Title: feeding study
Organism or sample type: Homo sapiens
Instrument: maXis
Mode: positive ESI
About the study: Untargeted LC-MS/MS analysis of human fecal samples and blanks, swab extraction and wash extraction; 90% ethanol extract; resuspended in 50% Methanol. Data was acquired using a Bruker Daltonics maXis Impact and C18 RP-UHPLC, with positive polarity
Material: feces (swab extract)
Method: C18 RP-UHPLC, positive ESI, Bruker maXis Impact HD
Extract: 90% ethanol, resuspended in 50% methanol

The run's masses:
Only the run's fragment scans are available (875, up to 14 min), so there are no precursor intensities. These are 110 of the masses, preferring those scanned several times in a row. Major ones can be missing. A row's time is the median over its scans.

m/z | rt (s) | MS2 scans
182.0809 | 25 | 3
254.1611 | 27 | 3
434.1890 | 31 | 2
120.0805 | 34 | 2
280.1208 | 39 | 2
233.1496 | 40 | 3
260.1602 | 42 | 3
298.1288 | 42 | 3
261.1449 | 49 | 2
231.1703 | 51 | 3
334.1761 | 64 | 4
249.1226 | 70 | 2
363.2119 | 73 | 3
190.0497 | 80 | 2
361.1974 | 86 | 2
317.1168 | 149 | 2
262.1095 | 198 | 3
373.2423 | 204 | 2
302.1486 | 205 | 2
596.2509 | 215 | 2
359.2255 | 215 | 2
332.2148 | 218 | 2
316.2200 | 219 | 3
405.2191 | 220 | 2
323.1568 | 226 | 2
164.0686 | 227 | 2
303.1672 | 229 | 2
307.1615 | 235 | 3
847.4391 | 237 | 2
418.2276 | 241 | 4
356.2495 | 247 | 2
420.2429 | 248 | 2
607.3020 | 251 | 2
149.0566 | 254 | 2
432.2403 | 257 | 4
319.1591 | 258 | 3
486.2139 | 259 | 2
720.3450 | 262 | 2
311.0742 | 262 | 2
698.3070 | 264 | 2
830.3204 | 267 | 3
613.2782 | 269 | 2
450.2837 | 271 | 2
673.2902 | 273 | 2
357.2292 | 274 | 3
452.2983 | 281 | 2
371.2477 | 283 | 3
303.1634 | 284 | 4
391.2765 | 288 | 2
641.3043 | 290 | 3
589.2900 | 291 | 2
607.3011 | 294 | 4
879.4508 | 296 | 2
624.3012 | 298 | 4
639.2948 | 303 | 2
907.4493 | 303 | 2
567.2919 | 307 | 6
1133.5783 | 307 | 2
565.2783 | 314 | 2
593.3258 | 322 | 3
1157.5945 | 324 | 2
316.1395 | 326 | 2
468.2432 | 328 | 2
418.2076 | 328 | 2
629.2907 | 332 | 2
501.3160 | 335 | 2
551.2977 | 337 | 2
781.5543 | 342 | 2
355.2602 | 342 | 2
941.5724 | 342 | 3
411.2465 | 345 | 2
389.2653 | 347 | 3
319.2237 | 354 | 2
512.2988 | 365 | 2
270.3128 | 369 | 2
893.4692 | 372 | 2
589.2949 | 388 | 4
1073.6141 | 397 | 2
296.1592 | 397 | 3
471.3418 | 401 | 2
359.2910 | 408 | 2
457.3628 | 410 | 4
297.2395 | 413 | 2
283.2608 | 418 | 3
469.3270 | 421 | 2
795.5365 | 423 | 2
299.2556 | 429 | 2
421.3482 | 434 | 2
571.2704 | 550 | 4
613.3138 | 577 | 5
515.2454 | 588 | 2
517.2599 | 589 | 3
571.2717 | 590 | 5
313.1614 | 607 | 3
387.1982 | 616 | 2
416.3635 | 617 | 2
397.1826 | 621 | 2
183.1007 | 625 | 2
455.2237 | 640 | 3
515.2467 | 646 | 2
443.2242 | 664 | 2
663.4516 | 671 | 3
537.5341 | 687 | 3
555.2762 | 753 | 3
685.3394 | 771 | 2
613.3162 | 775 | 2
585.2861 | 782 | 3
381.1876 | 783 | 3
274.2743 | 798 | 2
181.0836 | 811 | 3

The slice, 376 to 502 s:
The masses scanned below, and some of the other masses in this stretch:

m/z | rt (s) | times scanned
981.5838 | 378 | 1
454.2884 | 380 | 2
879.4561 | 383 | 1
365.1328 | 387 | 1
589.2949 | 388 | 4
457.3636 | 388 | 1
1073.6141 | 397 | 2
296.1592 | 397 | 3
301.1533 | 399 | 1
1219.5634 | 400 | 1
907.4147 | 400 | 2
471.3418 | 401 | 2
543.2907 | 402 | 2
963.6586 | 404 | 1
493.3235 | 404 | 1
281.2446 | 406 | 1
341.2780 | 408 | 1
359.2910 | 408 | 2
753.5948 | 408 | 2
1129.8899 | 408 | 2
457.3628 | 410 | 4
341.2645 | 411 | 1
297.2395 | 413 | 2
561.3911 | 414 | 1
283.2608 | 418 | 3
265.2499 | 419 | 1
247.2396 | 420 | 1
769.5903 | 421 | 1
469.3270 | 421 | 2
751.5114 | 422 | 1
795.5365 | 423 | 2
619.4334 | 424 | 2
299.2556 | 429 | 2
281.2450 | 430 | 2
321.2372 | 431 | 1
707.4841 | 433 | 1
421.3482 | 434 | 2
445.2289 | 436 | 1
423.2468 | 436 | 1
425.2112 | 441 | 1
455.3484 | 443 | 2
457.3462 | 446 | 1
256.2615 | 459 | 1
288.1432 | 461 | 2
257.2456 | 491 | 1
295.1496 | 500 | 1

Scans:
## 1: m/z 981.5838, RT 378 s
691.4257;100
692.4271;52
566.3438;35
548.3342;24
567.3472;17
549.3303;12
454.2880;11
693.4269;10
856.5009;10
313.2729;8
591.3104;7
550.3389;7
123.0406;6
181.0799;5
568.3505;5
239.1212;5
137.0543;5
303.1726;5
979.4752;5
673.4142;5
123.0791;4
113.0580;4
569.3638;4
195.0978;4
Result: Tentative composition C46H92N2NaO14P2+. This ion alone may not settle the call. (p = 0.65).
Peak formulas, by exact mass: 137.0543: C3H9N2O4+; 181.0799: C5H13N2O5+

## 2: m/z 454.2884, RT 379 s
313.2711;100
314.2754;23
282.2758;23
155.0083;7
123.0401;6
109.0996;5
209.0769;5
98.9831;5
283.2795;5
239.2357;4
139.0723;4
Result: Tentatively the lipid LPE 16:0 (C21H44NO7P, [M+H]+). A better scan would help confirm this. (p = 0.66).
Peak formulas, by exact mass: 98.9831: H4O4P+; 109.0996: C8H13+; 155.0083: C3H8O5P+; 209.0769: C11H13O4+; 239.2357: C16H31O+; 282.2758: C18H36NO+; 313.2711: C19H37O3+

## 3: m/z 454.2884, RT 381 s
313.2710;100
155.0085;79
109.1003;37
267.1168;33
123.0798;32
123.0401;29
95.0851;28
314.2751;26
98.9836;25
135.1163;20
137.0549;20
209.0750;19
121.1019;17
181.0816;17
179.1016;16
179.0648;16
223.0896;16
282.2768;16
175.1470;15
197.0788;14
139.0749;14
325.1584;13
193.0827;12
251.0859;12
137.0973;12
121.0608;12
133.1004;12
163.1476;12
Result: Tentatively the lipid LPE 16:0 (C21H44NO7P, [M+H]+). A better scan would help confirm this. (p = 0.57).
Peak formulas, by exact mass: 95.0851: C7H11+; 98.9836: H4O4P+; 109.1003: C8H13+; 121.1019: C9H13+; 133.1004: C10H13+; 135.1163: C10H15+; 139.0749: C8H11O2+; 155.0085: C3H8O5P+; 163.1476: C12H19+; 175.1470: C13H19+; 193.0827: C11H13O3+; 197.0788: C10H13O4+; 282.2768: C18H36NO+; 313.2710: C19H37O3+

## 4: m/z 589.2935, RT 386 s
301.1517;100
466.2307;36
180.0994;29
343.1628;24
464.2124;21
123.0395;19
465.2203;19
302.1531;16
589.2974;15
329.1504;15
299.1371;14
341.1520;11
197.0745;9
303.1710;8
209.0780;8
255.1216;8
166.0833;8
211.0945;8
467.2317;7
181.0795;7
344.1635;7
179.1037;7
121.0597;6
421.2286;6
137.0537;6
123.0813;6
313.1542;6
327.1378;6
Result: Ion C33H41N4O6+, likely [M+H]+ of C33H40N4O6; structure open. (p = 0.76). Likely class: Tetrapyrroles and derivatives. A better scan would help confirm this.
Candidates for C33H40N4O6 [M+H]+, with the chance of each: C=CC1=C(C)C(Cc2[nH]c(Cc3[nH]c(CC4NC(=O)C(C)=C4C=C)c(C)c3CCC(=O)O)c(CCC(=O)O)c2C)NC1=O, p=0.18; something else, p=0.82
Peak formulas, by exact mass: 121.0597: C3H9N2O3+; 123.0395: C2H7N2O4+; 137.0537: C3H9N2O4+; 180.0994: C10H14NO2+; 181.0795: C5H13N2O5+; 197.0745: C5H13N2O6+; 209.0780: C11H13O4+; 299.1371: C17H19N2O3+; 327.1378: C23H19O2+; 341.1520: C24H21O2+; 464.2124: C26H30N3O5+; 465.2203: C28H33O6+; 589.2974: precursor

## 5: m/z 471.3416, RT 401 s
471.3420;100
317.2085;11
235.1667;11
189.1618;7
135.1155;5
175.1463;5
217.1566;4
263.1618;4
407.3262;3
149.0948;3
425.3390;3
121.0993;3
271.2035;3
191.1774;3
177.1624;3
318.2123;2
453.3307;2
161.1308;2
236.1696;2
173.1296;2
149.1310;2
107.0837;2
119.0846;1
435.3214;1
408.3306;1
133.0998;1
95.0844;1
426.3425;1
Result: Likely enoxolone, CC1(C(=O)O)CCC2(C)CCC3(C)C(=CC(=O)C4C5(C)CCC(O)C(C)(C)C5CCC43C)C2C1 (C30H46O4, [M+H]+). (p = 0.86).
Candidates for C30H46O4 [M+H]+, with the chance of each: enoxolone, CC1(C(=O)O)CCC2(C)CCC3(C)C(=CC(=O)C4C5(C)CCC(O)C(C)(C)C5CCC43C)C2C1, p=0.86; something else, p=0.14
Peak formulas, by exact mass: 95.0844: C7H11+; 107.0837: C8H11+; 119.0846: C9H11+; 121.0993: C9H13+; 133.0998: C10H13+; 135.1155: C10H15+; 149.0948: C10H13O+; 149.1310: C11H17+; 161.1308: C12H17+; 173.1296: C13H17+; 175.1463: C13H19+; 177.1624: C13H21+; 189.1618: C14H21+; 191.1774: C14H23+; 217.1566: C15H21O+; 235.1667: C15H23O2+; 263.1618: C16H23O3+; 271.2035: C19H27O+; 317.2085: C20H29O3+; 407.3262: C29H43O+; 425.3390: C29H45O2+; 435.3214: C30H43O2+; 453.3307: C30H45O3+; 471.3420: precursor

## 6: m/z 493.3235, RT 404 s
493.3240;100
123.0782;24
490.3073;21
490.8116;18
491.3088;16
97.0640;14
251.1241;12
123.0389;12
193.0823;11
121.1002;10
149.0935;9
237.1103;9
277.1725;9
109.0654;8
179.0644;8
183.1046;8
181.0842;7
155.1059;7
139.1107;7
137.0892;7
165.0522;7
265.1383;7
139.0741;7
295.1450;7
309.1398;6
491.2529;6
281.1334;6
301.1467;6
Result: Elutes with scan 5, and together they fit one molecule, C30H46O4, as [M+H]+ there and [M+Na]+ here. Likely enoxolone, CC1(C(=O)O)CCC2(C)CCC3(C)C(=CC(=O)C4C5(C)CCC(O)C(C)(C)C5CCC43C)C2C1 (C30H46O4, [M+Na]+). This ion alone may not settle the call. (p = 0.70).
Peak formulas, by exact mass: 97.0640: C6H9O+; 109.0654: C7H9O+; 121.1002: C9H13+; 123.0389: C5H8NaO2+; 139.0741: C8H11O2+; 139.1107: C9H15O+; 155.1059: C9H15O2+; 179.0644: C8H12NaO3+; 277.1725: C15H26NaO3+; 493.3240: precursor

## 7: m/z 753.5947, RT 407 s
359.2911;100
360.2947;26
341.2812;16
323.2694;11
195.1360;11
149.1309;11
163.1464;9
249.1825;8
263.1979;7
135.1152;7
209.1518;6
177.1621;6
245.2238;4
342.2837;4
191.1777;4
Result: The ion is C48H81O6+. A better scan would help confirm this. (p = 0.96).
Peak formulas, by exact mass: 135.1152: C10H15+; 149.1309: C11H17+; 163.1464: C12H19+; 177.1621: C13H21+; 191.1777: C14H23+; 195.1360: C12H19O2+; 209.1518: C13H21O2+; 245.2238: C18H29+; 249.1825: C16H25O2+; 263.1979: C17H27O2+; 323.2694: C24H35+; 341.2812: C24H37O+; 359.2911: C24H39O2+

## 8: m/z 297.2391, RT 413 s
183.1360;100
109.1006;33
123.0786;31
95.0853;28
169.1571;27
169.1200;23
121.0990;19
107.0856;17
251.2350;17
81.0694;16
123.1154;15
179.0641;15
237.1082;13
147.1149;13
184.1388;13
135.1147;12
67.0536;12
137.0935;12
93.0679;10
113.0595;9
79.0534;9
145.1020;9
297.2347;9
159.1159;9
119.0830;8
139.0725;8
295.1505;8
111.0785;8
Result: Tentative composition C18H33O3+. A better scan would help confirm this. (p = 0.69).
Peak formulas, by exact mass: 67.0536: C5H7+; 79.0534: C6H7+; 81.0694: C6H9+; 93.0679: C7H9+; 95.0853: C7H11+; 107.0856: C8H11+; 109.1006: C8H13+; 111.0785: C7H11O+; 113.0595: C6H9O2+; 119.0830: C9H11+; 121.0990: C9H13+; 123.1154: C9H15+; 135.1147: C10H15+; 137.0935: C9H13O+; 139.0725: C8H11O2+; 147.1149: C11H15+; 159.1159: C12H15+; 169.1200: C10H17O2+; 169.1571: C11H21O+; 183.1360: C11H19O2+; 251.2350: C17H31O+

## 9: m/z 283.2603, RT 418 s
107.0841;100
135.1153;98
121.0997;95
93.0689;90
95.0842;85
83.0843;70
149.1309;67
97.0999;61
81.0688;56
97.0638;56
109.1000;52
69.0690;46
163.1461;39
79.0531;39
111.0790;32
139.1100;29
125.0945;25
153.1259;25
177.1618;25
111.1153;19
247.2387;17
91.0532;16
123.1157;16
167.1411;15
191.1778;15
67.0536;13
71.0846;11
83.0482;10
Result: Ion C18H35O2+, likely [M+H]+ of C18H34O2; structure open. (p = 0.86). Likely class: Fatty Acyls.
Peak formulas, by exact mass: 67.0536: C5H7+; 69.0690: C5H9+; 71.0846: C5H11+; 79.0531: C6H7+; 81.0688: C6H9+; 83.0482: C5H7O+; 83.0843: C6H11+; 91.0532: C7H7+; 93.0689: C7H9+; 95.0842: C7H11+; 97.0638: C6H9O+; 97.0999: C7H13+; 107.0841: C8H11+; 109.1000: C8H13+; 111.0790: C7H11O+; 111.1153: C8H15+; 121.0997: C9H13+; 123.1157: C9H15+; 125.0945: C8H13O+; 135.1153: C10H15+; 139.1100: C9H15O+; 149.1309: C11H17+; 153.1259: C10H17O+; 167.1411: C11H19O+; 247.2387: C18H31+

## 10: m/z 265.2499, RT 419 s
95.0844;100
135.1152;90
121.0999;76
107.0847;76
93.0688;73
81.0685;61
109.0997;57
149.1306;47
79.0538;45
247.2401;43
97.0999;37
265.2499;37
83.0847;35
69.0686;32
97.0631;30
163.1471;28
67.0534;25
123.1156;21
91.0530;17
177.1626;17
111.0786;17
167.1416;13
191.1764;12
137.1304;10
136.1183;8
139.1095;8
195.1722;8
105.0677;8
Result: Comes out with scan 9, and the two masses fit one molecule, C18H34O2, as [M+H]+ there and [M+H-H2O]+ here. Without that clue: Tentative composition C16H34NaO+. This ion alone may not settle the call.

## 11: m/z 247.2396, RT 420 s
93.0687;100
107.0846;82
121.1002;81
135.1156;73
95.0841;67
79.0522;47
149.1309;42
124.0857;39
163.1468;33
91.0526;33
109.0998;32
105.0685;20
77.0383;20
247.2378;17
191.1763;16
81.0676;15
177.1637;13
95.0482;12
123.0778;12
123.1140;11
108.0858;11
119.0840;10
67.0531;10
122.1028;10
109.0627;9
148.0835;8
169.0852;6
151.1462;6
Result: Comes out with scan 9, and together they fit one molecule, C18H34O2, as [M+H]+ there and [M+H-2H2O]+ here. Without that clue: Tentative composition C16H32Na+.

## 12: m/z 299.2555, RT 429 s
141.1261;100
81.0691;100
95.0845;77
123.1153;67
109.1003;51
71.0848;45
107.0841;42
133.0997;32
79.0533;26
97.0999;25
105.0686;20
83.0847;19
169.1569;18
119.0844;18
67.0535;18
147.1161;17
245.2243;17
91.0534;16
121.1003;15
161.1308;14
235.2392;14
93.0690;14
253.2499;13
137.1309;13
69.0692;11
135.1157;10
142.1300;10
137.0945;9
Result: [M+H]+ of C18H34O3; best candidate, uncertain: 10-Oxooctadecanoic acid, CCCCCCCCC(=O)CCCCCCCCC(=O)O. (p = 0.65). Likely class: Fatty Acyls.
Candidates for C18H34O3 [M+H]+, with the chance of each: 10-Oxooctadecanoic acid, CCCCCCCCC(=O)CCCCCCCCC(=O)O, p=0.65; something else, p=0.35
Peak formulas, by exact mass: 67.0535: C5H7+; 69.0692: C5H9+; 71.0848: C5H11+; 79.0533: C6H7+; 81.0691: C6H9+; 83.0847: C6H11+; 91.0534: C7H7+; 93.0690: C7H9+; 95.0845: C7H11+; 97.0999: C7H13+; 105.0686: C8H9+; 107.0841: C8H11+; 109.1003: C8H13+; 119.0844: C9H11+; 121.1003: C9H13+; 123.1153: C9H15+; 133.0997: C10H13+; 135.1157: C10H15+; 137.0945: C9H13O+; 137.1309: C10H17+; 141.1261: C9H17O+; 147.1161: C11H15+; 161.1308: C12H17+; 169.1569: C11H21O+; 235.2392: C17H31+; 245.2243: C18H29+; 253.2499: C17H33O+

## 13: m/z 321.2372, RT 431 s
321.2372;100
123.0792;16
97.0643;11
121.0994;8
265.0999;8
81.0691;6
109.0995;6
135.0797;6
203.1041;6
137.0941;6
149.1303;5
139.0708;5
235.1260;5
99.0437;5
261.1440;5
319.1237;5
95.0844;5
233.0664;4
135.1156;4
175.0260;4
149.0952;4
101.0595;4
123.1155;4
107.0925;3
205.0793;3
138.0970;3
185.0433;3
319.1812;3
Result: Comes out with scan 12, and the two masses fit one molecule, C18H34O3, as [M+H]+ there and [M+Na]+ here. [M+Na]+ of C18H34O3; best candidate, uncertain: 10-Oxooctadecanoic acid, CCCCCCCCC(=O)CCCCCCCCC(=O)O. (p = 0.57). Likely class: Fatty Acyls. This ion alone may not settle the call.
Peak formulas, by exact mass: 81.0691: C6H9+; 95.0844: C7H11+; 97.0643: C6H9O+; 99.0437: C5H7O2+; 101.0595: C5H9O2+; 123.1155: C9H15+; 135.0797: C9H11O+; 135.1156: C10H15+; 139.0708: C6H12NaO2+; 149.0952: C10H13O+; 235.1260: C12H20NaO3+; 321.2372: precursor

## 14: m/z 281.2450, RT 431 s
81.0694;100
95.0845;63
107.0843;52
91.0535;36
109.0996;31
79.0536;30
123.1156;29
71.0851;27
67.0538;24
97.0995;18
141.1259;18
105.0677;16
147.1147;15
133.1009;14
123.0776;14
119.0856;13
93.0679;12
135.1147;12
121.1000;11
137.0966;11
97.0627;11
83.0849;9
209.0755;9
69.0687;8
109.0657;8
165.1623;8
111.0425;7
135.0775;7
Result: Appears at about the same time as scan 12, and together they fit one molecule, C18H34O3, as [M+H]+ there and [M+H-H2O]+ here. Tentatively the lipid FA 18:1;O (C18H34O3, [M+H-H2O]+). (p = 0.57).
Peak formulas, by exact mass: 67.0538: C5H7+; 69.0687: C5H9+; 71.0851: C5H11+; 79.0536: C6H7+; 81.0694: C6H9+; 83.0849: C6H11+; 91.0535: C7H7+; 93.0679: C7H9+; 95.0845: C7H11+; 97.0627: C6H9O+; 97.0995: C7H13+; 105.0677: C8H9+; 107.0843: C8H11+; 109.0657: C7H9O+; 109.0996: C8H13+; 111.0425: C6H7O2+; 119.0856: C9H11+; 121.1000: C9H13+; 123.1156: C9H15+; 133.1009: C10H13+; 135.0775: C9H11O+; 135.1147: C10H15+; 137.0966: C9H13O+; 141.1259: C9H17O+; 147.1147: C11H15+; 165.1623: C12H21+

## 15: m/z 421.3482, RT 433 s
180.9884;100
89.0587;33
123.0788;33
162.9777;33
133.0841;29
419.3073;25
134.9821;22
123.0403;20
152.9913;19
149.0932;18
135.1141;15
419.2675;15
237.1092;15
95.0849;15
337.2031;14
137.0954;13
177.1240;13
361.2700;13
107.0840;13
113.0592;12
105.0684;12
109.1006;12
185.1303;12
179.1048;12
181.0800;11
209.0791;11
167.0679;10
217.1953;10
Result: Tentative composition C23H49O6+. A better scan would help confirm this. Much of the strong signal is not assigned to this ion.

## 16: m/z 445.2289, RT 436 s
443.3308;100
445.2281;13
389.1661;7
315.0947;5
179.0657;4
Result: Tentative composition C20H39NaO7P+. Much of the strong signal is not assigned to this ion.

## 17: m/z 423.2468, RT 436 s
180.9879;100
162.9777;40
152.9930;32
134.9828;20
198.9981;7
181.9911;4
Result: [M+H]+ of C20H39O7P; a weak lead is dibutyl 2-dibutoxyphosphorylbutanedioate, CCCCOC(=O)CC(C(=O)OCCCC)P(=O)(OCCCC)OCCCC or something close to it. (p = 0.52). Likely class: Organic phosphonic acids and derivatives.
Candidates for C20H39O7P [M+H]+, with the chance of each: dibutyl 2-dibutoxyphosphorylbutanedioate, CCCCOC(=O)CC(C(=O)OCCCC)P(=O)(OCCCC)OCCCC, p=0.37; something else, p=0.63
Peak formulas, by exact mass: 134.9828: C3H4O4P+; 152.9930: C3H6O5P+; 162.9777: C4H4O5P+; 180.9879: C4H6O6P+; 198.9981: C4H8O7P+

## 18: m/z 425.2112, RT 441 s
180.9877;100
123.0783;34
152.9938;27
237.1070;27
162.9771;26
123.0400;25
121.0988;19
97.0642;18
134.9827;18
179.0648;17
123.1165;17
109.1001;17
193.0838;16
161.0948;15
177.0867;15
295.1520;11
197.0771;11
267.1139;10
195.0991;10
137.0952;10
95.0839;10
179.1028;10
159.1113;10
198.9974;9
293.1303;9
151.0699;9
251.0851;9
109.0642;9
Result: Tentative composition C20H34NaO8+. A better scan would help confirm this. (p = 0.63).
Peak formulas, by exact mass: 97.0642: C6H9O+; 109.0642: C7H9O+; 109.1001: C8H13+; 123.0400: C5H8NaO2+; 123.1165: C9H15+; 137.0952: C9H13O+; 151.0699: C7H12NaO2+; 161.0948: C11H13O+; 177.0867: C9H14NaO2+; 179.0648: C8H12NaO3+; 179.1028: C9H16NaO2+; 237.1070: C11H18NaO4+; 251.0851: C11H16NaO5+; 293.1303: C14H22NaO5+

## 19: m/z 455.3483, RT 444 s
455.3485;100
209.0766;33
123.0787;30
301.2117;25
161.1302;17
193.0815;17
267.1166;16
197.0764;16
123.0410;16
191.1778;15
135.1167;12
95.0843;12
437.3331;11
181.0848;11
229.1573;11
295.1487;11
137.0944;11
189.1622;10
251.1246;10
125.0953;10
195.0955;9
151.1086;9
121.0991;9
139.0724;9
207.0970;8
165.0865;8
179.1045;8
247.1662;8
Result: The ion is C30H47O3+. (p = 0.90). Likely class: Prenol lipids. A better scan would help confirm this.
Peak formulas, by exact mass: 95.0843: C7H11+; 121.0991: C9H13+; 125.0953: C8H13O+; 135.1167: C10H15+; 137.0944: C9H13O+; 139.0724: C8H11O2+; 161.1302: C12H17+; 179.1045: C11H15O2+; 181.0848: C10H13O3+; 189.1622: C14H21+; 191.1778: C14H23+; 229.1573: C16H21O+; 247.1662: C16H23O2+; 301.2117: C20H29O2+; 437.3331: C30H45O2+; 455.3485: precursor

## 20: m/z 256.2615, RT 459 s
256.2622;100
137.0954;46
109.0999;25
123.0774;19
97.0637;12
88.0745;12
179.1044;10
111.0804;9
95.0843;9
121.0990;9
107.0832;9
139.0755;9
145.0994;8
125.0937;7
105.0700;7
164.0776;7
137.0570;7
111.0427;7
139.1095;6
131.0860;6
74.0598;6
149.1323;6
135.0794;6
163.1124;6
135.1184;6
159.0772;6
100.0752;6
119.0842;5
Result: Tentative composition C16H34NO+. A better scan would help confirm this.

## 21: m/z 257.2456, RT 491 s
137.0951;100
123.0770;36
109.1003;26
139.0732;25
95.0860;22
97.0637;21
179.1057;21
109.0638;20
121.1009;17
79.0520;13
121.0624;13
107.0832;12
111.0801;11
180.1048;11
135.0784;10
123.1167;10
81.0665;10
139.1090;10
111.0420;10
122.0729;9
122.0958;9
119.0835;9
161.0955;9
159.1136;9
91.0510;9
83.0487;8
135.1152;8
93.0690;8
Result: Ion C16H33O2+, likely [M+H]+ of C16H32O2; structure open.

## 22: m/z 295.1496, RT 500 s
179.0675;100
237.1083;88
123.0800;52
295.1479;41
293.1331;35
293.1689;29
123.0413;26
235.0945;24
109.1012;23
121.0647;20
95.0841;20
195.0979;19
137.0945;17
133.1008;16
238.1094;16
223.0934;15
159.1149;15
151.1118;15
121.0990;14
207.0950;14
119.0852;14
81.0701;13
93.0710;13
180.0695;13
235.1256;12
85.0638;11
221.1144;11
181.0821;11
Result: Tentative composition C16H23O5+. The call may need more than this one scan. (p = 0.50).
Peak formulas, by exact mass: 81.0701: C6H9+; 85.0638: C5H9O+; 93.0710: C7H9+; 95.0841: C7H11+; 109.1012: C8H13+; 119.0852: C9H11+; 121.0647: C8H9O+; 121.0990: C9H13+; 123.0413: C7H7O2+; 133.1008: C10H13+; 137.0945: C9H13O+; 151.1118: C10H15O+; 159.1149: C12H15+; 179.0675: C10H11O3+; 195.0979: C11H15O3+; 221.1144: C13H17O3+; 223.0934: C12H15O4+; 235.0945: C13H15O4+; 237.1083: C13H17O4+

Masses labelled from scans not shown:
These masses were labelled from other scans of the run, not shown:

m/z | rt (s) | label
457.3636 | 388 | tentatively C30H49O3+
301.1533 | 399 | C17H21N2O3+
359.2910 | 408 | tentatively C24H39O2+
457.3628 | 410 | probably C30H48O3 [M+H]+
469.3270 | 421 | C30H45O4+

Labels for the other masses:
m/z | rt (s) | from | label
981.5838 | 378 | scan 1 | tentatively C46H92N2NaO14P2+
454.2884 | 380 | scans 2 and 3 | tentatively LPE 16:0, C21H44NO7P [M+H]+
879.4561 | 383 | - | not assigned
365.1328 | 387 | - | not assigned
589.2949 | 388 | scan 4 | probably C33H40N4O6 [M+H]+
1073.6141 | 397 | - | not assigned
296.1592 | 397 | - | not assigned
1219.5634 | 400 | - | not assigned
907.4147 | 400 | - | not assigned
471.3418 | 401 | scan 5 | likely enoxolone, C30H46O4 [M+H]+
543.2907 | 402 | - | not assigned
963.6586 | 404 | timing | probably [2M+Na]+ of the molecule that gives 471.3418 (likely enoxolone)
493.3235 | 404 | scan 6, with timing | probably [M+Na]+ of the molecule that gives 471.3418 (likely enoxolone)
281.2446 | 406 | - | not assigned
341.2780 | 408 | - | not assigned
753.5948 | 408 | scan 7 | probably C48H81O6+
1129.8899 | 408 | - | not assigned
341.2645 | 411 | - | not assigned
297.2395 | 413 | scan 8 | tentatively C18H33O3+
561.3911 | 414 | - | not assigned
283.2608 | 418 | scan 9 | probably C18H34O2 [M+H]+
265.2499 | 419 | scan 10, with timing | tentatively C16H34NaO+, though it may just be [M+H-H2O]+ of the molecule that gives 283.2608 (C18H34O2)
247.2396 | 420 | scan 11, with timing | tentatively C16H32Na+, though it may just be [M+H-2H2O]+ of the molecule that gives 283.2608 (C18H34O2)
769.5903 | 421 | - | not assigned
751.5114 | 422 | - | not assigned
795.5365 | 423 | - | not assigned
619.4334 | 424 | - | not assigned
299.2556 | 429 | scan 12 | tentatively 10-Oxooctadecanoic acid, C18H34O3 [M+H]+
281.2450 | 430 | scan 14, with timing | probably [M+H-H2O]+ of the molecule that gives 299.2556 (tentatively 10-Oxooctadecanoic acid)
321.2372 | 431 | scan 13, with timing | probably [M+Na]+ of the molecule that gives 299.2556 (tentatively 10-Oxooctadecanoic acid)
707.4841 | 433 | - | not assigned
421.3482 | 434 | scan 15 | tentatively C23H49O6+ (the spectrum may be mixed)
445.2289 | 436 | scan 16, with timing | probably [M+Na]+ of the molecule that gives 423.2468 (tentatively dibutyl 2-dibutoxyphosphorylbutanedioate or an isomer), usually a lab contaminant
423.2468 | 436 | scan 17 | tentatively dibutyl 2-dibutoxyphosphorylbutanedioate or an isomer, C20H39O7P [M+H]+, usually a lab contaminant
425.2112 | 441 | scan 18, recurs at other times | tentatively C20H34NaO8+ (perhaps background, or a peak's tail)
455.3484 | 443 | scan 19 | probably C30H47O3+
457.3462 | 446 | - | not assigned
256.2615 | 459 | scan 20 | tentatively C16H34NO+
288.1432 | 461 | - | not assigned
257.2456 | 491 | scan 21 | probably C16H32O2 [M+H]+
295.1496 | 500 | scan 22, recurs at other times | tentatively C16H23O5+ (perhaps background, or a peak's tail)

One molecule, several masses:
- At 401 s, 3 masses probably come from one molecule, likely enoxolone (C30H46O4): 471.3418 [M+H]+, 493.3235 [M+Na]+ and 963.6586 [2M+Na]+.
- At 429 s, 3 masses probably come from one molecule, tentatively 10-Oxooctadecanoic acid (C18H34O3): 299.2556 [M+H]+, 321.2372 [M+Na]+ and 281.2450 [M+H-H2O]+.
- At 436 s, 2 masses probably come from one molecule, tentatively dibutyl 2-dibutoxyphosphorylbutanedioate or an isomer (C20H39O7P), usually a lab contaminant: 423.2468 [M+H]+ and 445.2289 [M+Na]+.